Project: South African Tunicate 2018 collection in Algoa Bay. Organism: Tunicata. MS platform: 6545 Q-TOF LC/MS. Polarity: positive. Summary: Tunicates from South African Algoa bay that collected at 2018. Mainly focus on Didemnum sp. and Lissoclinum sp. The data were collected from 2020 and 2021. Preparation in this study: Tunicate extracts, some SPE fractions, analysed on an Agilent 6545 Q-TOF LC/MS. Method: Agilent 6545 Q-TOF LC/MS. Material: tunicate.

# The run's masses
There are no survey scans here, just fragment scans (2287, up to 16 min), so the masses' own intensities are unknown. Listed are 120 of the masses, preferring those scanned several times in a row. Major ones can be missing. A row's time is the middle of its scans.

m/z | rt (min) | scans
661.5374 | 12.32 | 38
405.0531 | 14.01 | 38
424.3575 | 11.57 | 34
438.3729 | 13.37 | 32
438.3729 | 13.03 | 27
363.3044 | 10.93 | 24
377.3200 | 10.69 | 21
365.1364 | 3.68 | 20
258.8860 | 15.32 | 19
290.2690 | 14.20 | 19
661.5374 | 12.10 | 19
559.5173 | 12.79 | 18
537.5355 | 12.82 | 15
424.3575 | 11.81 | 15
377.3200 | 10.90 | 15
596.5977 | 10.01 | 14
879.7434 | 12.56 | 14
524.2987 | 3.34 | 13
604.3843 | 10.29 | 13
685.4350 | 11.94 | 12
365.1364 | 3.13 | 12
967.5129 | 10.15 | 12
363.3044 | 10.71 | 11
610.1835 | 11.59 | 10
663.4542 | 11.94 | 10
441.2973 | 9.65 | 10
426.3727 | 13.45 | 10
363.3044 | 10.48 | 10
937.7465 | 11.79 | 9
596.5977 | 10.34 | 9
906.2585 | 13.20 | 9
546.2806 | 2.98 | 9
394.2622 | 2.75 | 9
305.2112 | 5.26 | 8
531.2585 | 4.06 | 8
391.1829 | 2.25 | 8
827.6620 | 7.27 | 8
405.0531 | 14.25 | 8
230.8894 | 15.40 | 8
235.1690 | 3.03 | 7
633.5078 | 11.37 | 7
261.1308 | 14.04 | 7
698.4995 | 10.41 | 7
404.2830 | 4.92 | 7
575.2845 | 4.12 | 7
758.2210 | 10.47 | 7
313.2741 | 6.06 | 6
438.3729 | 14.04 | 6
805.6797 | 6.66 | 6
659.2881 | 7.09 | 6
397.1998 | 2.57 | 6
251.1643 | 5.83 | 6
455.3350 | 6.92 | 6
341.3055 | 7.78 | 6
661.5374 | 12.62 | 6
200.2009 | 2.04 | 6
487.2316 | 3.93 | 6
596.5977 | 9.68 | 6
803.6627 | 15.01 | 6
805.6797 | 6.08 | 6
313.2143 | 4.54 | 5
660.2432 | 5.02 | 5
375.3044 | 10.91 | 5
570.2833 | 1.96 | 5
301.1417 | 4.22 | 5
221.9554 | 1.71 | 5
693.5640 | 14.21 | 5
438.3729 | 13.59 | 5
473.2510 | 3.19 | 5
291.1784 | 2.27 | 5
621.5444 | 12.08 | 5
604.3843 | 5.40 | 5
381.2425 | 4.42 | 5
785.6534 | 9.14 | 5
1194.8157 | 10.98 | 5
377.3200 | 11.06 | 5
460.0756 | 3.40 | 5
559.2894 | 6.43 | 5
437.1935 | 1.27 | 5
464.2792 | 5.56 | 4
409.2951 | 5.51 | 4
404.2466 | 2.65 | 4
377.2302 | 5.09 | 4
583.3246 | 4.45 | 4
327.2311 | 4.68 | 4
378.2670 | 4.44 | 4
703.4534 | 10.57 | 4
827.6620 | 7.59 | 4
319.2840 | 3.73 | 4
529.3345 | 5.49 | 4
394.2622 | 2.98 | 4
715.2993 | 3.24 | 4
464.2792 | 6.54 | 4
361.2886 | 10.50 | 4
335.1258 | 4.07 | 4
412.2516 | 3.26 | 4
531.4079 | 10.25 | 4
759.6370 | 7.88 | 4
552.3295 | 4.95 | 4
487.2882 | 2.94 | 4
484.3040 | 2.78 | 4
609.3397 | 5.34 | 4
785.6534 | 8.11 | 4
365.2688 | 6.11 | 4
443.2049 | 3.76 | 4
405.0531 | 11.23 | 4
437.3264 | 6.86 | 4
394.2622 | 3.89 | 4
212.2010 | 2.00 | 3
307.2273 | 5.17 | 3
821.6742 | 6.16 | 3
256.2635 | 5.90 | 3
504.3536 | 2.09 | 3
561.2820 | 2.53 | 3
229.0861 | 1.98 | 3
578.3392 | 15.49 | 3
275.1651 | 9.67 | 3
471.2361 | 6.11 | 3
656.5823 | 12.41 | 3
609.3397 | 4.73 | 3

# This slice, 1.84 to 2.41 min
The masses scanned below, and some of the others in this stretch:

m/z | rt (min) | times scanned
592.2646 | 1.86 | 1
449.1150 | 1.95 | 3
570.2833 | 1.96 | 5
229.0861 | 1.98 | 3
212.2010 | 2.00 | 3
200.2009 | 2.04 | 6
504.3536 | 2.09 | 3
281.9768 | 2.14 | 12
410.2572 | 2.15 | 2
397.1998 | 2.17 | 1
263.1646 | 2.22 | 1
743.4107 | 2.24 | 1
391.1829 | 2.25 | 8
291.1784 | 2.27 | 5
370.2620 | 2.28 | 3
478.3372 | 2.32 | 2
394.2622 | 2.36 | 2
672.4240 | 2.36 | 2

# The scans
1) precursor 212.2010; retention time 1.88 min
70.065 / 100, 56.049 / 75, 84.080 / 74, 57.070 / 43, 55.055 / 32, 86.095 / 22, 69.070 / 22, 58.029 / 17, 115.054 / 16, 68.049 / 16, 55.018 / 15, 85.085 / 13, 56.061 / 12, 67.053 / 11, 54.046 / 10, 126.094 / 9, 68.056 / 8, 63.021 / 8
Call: Peaks explained: 84.080 C5H10N+, 70.065 C4H8N+, 69.070 C5H9+, 57.070 C4H9+, 56.049 C3H6N+, 55.055 C4H7+. C13H26NO+; most likely C13H25NO as [M+H]+. No structure assigned.

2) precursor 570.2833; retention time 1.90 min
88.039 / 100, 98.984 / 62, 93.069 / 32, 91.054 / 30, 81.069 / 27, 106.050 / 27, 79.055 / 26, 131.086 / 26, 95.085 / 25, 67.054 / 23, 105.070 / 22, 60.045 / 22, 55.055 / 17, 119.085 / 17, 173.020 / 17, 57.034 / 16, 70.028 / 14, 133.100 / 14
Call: Assigned product ions: 98.984 H4O4P+, 93.069 C7H9+, 88.039 C3H6NO2+. A weak lead: LPS 22:6, C28H44NO9P, [M+H]+.

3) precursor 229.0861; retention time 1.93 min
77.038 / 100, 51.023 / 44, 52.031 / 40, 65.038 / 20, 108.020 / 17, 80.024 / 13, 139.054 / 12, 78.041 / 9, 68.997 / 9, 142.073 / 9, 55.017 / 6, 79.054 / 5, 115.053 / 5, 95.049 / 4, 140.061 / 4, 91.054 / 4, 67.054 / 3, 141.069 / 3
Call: Fragments: 77.038 C6H5+, 65.038 C5H5+, 51.023 C4H3+. Likely oxybenzone, COc1ccc(C(=O)c2ccccc2)c(O)c1 (C14H12O3, [M+H]+).
Structure candidates for C14H12O3 [M+H]+, most likely first: oxybenzone, COc1ccc(C(=O)c2ccccc2)c(O)c1, p=0.75; not listed, p=0.25

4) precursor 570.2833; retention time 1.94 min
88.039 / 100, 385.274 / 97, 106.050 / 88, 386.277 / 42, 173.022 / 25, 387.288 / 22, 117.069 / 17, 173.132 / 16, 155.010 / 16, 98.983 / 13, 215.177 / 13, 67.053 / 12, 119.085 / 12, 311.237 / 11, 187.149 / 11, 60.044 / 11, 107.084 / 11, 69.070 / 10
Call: Assigned product ions: 387.288 C25H39O3+, 385.274 C25H37O3+, 173.022 C3H10O6P+, 117.069 C9H9+, 106.050 C3H8NO3+, 88.039 C3H6NO2+. Probably LPS 22:6, C28H44NO9P, as [M+H]+.

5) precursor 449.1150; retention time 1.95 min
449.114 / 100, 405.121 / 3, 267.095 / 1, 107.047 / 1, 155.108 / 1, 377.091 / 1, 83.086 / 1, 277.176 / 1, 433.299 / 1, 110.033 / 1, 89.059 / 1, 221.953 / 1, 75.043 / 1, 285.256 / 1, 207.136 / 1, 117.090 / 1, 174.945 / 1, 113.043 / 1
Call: By mass alone: 89.059 C4H9O2+, 83.086 C6H11+. Possible markers: 89.059 (polyethylene glycol unit).

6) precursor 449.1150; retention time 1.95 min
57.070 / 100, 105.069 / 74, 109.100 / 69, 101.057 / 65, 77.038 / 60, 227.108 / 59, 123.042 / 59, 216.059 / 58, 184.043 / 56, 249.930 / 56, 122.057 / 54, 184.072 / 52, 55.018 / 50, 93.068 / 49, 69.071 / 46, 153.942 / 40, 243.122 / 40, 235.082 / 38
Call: By mass alone: 105.069 C8H9+, 77.038 C6H5+, 69.071 C5H9+, 57.070 C4H9+, 55.018 C3H3O+.

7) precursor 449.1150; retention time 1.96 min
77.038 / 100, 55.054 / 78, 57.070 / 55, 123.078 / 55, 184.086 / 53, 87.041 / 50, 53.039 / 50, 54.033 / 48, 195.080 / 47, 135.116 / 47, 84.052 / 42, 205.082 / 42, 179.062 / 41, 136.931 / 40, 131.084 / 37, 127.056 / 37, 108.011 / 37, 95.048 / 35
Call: By mass alone: 77.038 C6H5+, 57.070 C4H9+, 55.054 C4H7+, 54.033 C3H4N+, 53.039 C4H5+.

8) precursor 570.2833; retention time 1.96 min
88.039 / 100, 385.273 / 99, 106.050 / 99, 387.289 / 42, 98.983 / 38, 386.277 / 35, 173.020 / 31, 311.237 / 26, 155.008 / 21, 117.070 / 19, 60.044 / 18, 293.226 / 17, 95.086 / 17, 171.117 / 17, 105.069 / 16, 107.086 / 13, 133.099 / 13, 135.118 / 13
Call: A weak lead: LPS 22:6, C28H44NO9P, [M+H]+.

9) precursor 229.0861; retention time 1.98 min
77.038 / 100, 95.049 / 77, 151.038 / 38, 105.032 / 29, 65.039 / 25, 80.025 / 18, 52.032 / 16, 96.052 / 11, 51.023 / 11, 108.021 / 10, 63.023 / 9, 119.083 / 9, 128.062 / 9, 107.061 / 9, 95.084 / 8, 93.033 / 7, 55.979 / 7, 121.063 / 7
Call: Fragment formulas: 151.038 C8H7O3+, 95.049 C6H7O+, 77.038 C6H5+, 65.039 C5H5+. C14H13O3+; most likely C14H12O3 as [M+H]+. No structure assigned.

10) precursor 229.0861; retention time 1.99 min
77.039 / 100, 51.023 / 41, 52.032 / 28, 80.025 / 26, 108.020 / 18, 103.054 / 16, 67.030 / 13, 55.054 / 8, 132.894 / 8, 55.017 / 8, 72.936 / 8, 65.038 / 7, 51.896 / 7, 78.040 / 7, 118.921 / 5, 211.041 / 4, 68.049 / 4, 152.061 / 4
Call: Peaks explained: 103.054 C8H7+, 77.039 C6H5+, 51.023 C4H3+. The ion is C14H13O3+.

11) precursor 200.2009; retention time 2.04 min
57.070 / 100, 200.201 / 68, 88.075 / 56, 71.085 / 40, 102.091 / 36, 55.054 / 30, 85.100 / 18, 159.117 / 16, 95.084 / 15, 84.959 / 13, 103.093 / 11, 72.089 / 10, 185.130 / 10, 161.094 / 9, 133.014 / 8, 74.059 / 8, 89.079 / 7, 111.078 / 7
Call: Fragment formulas: 88.075 C4H10NO+, 57.070 C4H9+. C12H26NO+; most likely C12H25NO as [M+H]+. No structure assigned.
Structure candidates for C12H25NO [M+H]+, most likely first: Dodecanamide, CCCCCCCCCCCC(N)=O, p=0.46; not listed, p=0.54

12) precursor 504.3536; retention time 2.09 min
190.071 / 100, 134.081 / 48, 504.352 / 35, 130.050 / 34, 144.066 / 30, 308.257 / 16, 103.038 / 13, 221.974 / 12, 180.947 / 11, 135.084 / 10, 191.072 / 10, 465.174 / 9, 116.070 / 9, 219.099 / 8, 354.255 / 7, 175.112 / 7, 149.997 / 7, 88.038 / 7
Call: By mass alone: 144.066 C6H10NO3+, 134.081 C5H12NO3+, 130.050 C5H8NO3+, 116.070 C5H10NO2+.

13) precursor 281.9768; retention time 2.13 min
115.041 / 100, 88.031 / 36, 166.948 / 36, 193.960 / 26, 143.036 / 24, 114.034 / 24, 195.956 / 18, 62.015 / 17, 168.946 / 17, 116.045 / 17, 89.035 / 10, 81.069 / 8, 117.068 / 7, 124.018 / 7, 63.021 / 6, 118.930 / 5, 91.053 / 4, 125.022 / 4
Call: Best ion formula, uncertain: C11H9BrNO3+.

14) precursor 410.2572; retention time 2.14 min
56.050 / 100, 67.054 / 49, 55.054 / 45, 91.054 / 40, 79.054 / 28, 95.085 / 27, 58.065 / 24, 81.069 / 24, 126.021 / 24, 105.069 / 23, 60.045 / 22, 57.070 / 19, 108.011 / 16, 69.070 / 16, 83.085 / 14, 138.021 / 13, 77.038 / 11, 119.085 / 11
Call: Candidate ion formulas, none certain: C19H40NO6S+, score 0.81. Assuming C19H40NO6S+: assigned product ions: 67.054 C5H7+, 56.050 C3H6N+.

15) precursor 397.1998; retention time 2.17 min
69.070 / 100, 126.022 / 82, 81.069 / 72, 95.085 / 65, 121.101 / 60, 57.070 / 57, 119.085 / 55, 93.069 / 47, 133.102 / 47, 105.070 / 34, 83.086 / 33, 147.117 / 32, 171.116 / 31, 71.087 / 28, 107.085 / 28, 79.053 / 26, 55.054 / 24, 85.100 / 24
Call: By mass alone: 121.101 C9H13+, 119.085 C9H11+, 95.085 C7H11+, 69.070 C5H9+, 57.070 C4H9+.

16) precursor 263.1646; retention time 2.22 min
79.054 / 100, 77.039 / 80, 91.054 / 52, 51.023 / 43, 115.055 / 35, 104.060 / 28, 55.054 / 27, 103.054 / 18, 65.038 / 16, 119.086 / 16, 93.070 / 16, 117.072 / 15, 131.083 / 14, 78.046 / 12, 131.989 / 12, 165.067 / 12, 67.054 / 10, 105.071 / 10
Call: Assigned ions: 115.055 C9H7+, 91.054 C7H7+, 79.054 C6H7+, 77.039 C6H5+, 55.054 C4H7+, 51.023 C4H3+. C16H23O3+; most likely C16H22O3 as [M+H]+. No structure assigned.

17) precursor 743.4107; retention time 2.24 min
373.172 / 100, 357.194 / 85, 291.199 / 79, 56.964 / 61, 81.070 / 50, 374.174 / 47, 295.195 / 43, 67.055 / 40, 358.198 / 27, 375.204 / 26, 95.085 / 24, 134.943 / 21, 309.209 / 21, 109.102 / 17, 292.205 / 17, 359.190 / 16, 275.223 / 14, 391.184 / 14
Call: By mass alone: 109.102 C8H13+, 95.085 C7H11+, 81.070 C6H9+, 67.055 C5H7+.

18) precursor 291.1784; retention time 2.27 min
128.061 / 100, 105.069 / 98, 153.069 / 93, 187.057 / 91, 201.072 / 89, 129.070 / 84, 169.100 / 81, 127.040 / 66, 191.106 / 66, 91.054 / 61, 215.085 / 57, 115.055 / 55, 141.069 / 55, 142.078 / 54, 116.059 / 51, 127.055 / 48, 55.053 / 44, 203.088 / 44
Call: By mass alone: 129.070 C10H9+, 115.055 C9H7+, 105.069 C8H9+, 91.054 C7H7+, 55.053 C4H7+. Possible markers: 91.054 (benzyl or tropylium).

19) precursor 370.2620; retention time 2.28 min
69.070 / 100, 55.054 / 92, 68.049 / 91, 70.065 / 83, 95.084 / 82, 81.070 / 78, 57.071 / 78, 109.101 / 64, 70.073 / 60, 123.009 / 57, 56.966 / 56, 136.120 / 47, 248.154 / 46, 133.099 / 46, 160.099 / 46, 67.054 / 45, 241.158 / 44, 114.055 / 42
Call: By mass alone: 81.070 C6H9+, 70.065 C4H8N+, 69.070 C5H9+, 68.049 C4H6N+, 55.054 C4H7+. Possible markers: 70.065 (proline immonium).

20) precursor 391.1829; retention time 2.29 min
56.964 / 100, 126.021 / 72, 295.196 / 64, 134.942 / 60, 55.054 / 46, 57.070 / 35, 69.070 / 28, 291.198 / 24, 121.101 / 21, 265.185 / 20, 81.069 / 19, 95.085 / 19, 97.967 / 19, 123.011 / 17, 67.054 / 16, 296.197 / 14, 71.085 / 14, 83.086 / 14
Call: By mass alone: 121.101 C9H13+, 81.069 C6H9+, 69.070 C5H9+, 57.070 C4H9+, 55.054 C4H7+.

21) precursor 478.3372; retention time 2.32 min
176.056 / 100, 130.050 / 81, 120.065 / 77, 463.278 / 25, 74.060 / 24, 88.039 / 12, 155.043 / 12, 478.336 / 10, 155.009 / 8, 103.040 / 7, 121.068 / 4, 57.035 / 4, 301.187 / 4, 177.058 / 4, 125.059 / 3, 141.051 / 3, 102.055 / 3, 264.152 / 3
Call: By mass alone: 130.050 C5H8NO3+, 120.065 C4H10NO3+, 88.039 C3H6NO2+, 74.060 C3H8NO+.

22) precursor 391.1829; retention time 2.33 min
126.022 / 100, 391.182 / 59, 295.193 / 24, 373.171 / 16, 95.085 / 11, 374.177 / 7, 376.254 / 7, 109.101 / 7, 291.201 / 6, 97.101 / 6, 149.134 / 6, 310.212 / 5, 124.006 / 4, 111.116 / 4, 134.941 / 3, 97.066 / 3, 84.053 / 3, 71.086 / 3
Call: Assigned ions: 373.171 C21H23F2N2O2+, 149.134 C8H18FO+, 109.101 C8H13+, 97.101 C7H13+, 95.085 C7H11+. Best formula C21H24F2N2O3 as [M+H]+; not identified further.

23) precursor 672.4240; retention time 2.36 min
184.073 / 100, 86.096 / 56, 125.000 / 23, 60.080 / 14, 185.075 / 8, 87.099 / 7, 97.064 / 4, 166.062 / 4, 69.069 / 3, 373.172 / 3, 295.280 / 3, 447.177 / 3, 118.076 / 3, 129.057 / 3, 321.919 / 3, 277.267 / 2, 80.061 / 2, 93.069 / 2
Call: Fragments: 184.073 C5H15NO4P+, 125.000 C2H6O4P+, 86.096 C5H12N+. The ion is C35H63NO9P+.

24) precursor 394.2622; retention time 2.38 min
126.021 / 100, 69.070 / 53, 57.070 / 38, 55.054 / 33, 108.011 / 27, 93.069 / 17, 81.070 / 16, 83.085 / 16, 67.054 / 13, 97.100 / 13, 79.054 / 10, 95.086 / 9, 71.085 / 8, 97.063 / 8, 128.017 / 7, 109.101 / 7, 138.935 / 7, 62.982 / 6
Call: Assigned ions: 126.021 C2H8NO3S+, 69.070 C5H9+, 57.070 C4H9+. C19H40NO5S+; most likely C19H39NO5S as [M+H]+. No structure assigned.

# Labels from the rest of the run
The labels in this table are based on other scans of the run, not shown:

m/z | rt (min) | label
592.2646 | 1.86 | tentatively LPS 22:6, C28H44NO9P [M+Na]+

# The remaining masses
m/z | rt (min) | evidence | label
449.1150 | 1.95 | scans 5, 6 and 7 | unassigned
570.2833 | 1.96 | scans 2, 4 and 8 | likely LPS 22:6, C28H44NO9P [M+H]+
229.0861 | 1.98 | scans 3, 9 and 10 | likely oxybenzone, C14H12O3 [M+H]+
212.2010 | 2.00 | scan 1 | probably C13H25NO [M+H]+
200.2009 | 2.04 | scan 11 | probably C12H25NO [M+H]+
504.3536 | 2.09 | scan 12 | unassigned
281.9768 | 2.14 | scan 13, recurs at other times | tentatively C11H9BrNO3+ (perhaps background, or a peak's tail)
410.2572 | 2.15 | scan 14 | unassigned
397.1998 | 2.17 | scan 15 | unassigned
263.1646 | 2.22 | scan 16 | probably C16H22O3 [M+H]+
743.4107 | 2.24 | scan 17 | unassigned
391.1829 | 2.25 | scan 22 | probably C21H24F2N2O3 [M+H]+
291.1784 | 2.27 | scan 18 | unassigned
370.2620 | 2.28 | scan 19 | unassigned
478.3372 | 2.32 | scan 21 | unassigned
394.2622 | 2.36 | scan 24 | probably C19H39NO5S [M+H]+
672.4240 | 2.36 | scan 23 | C35H63NO9P+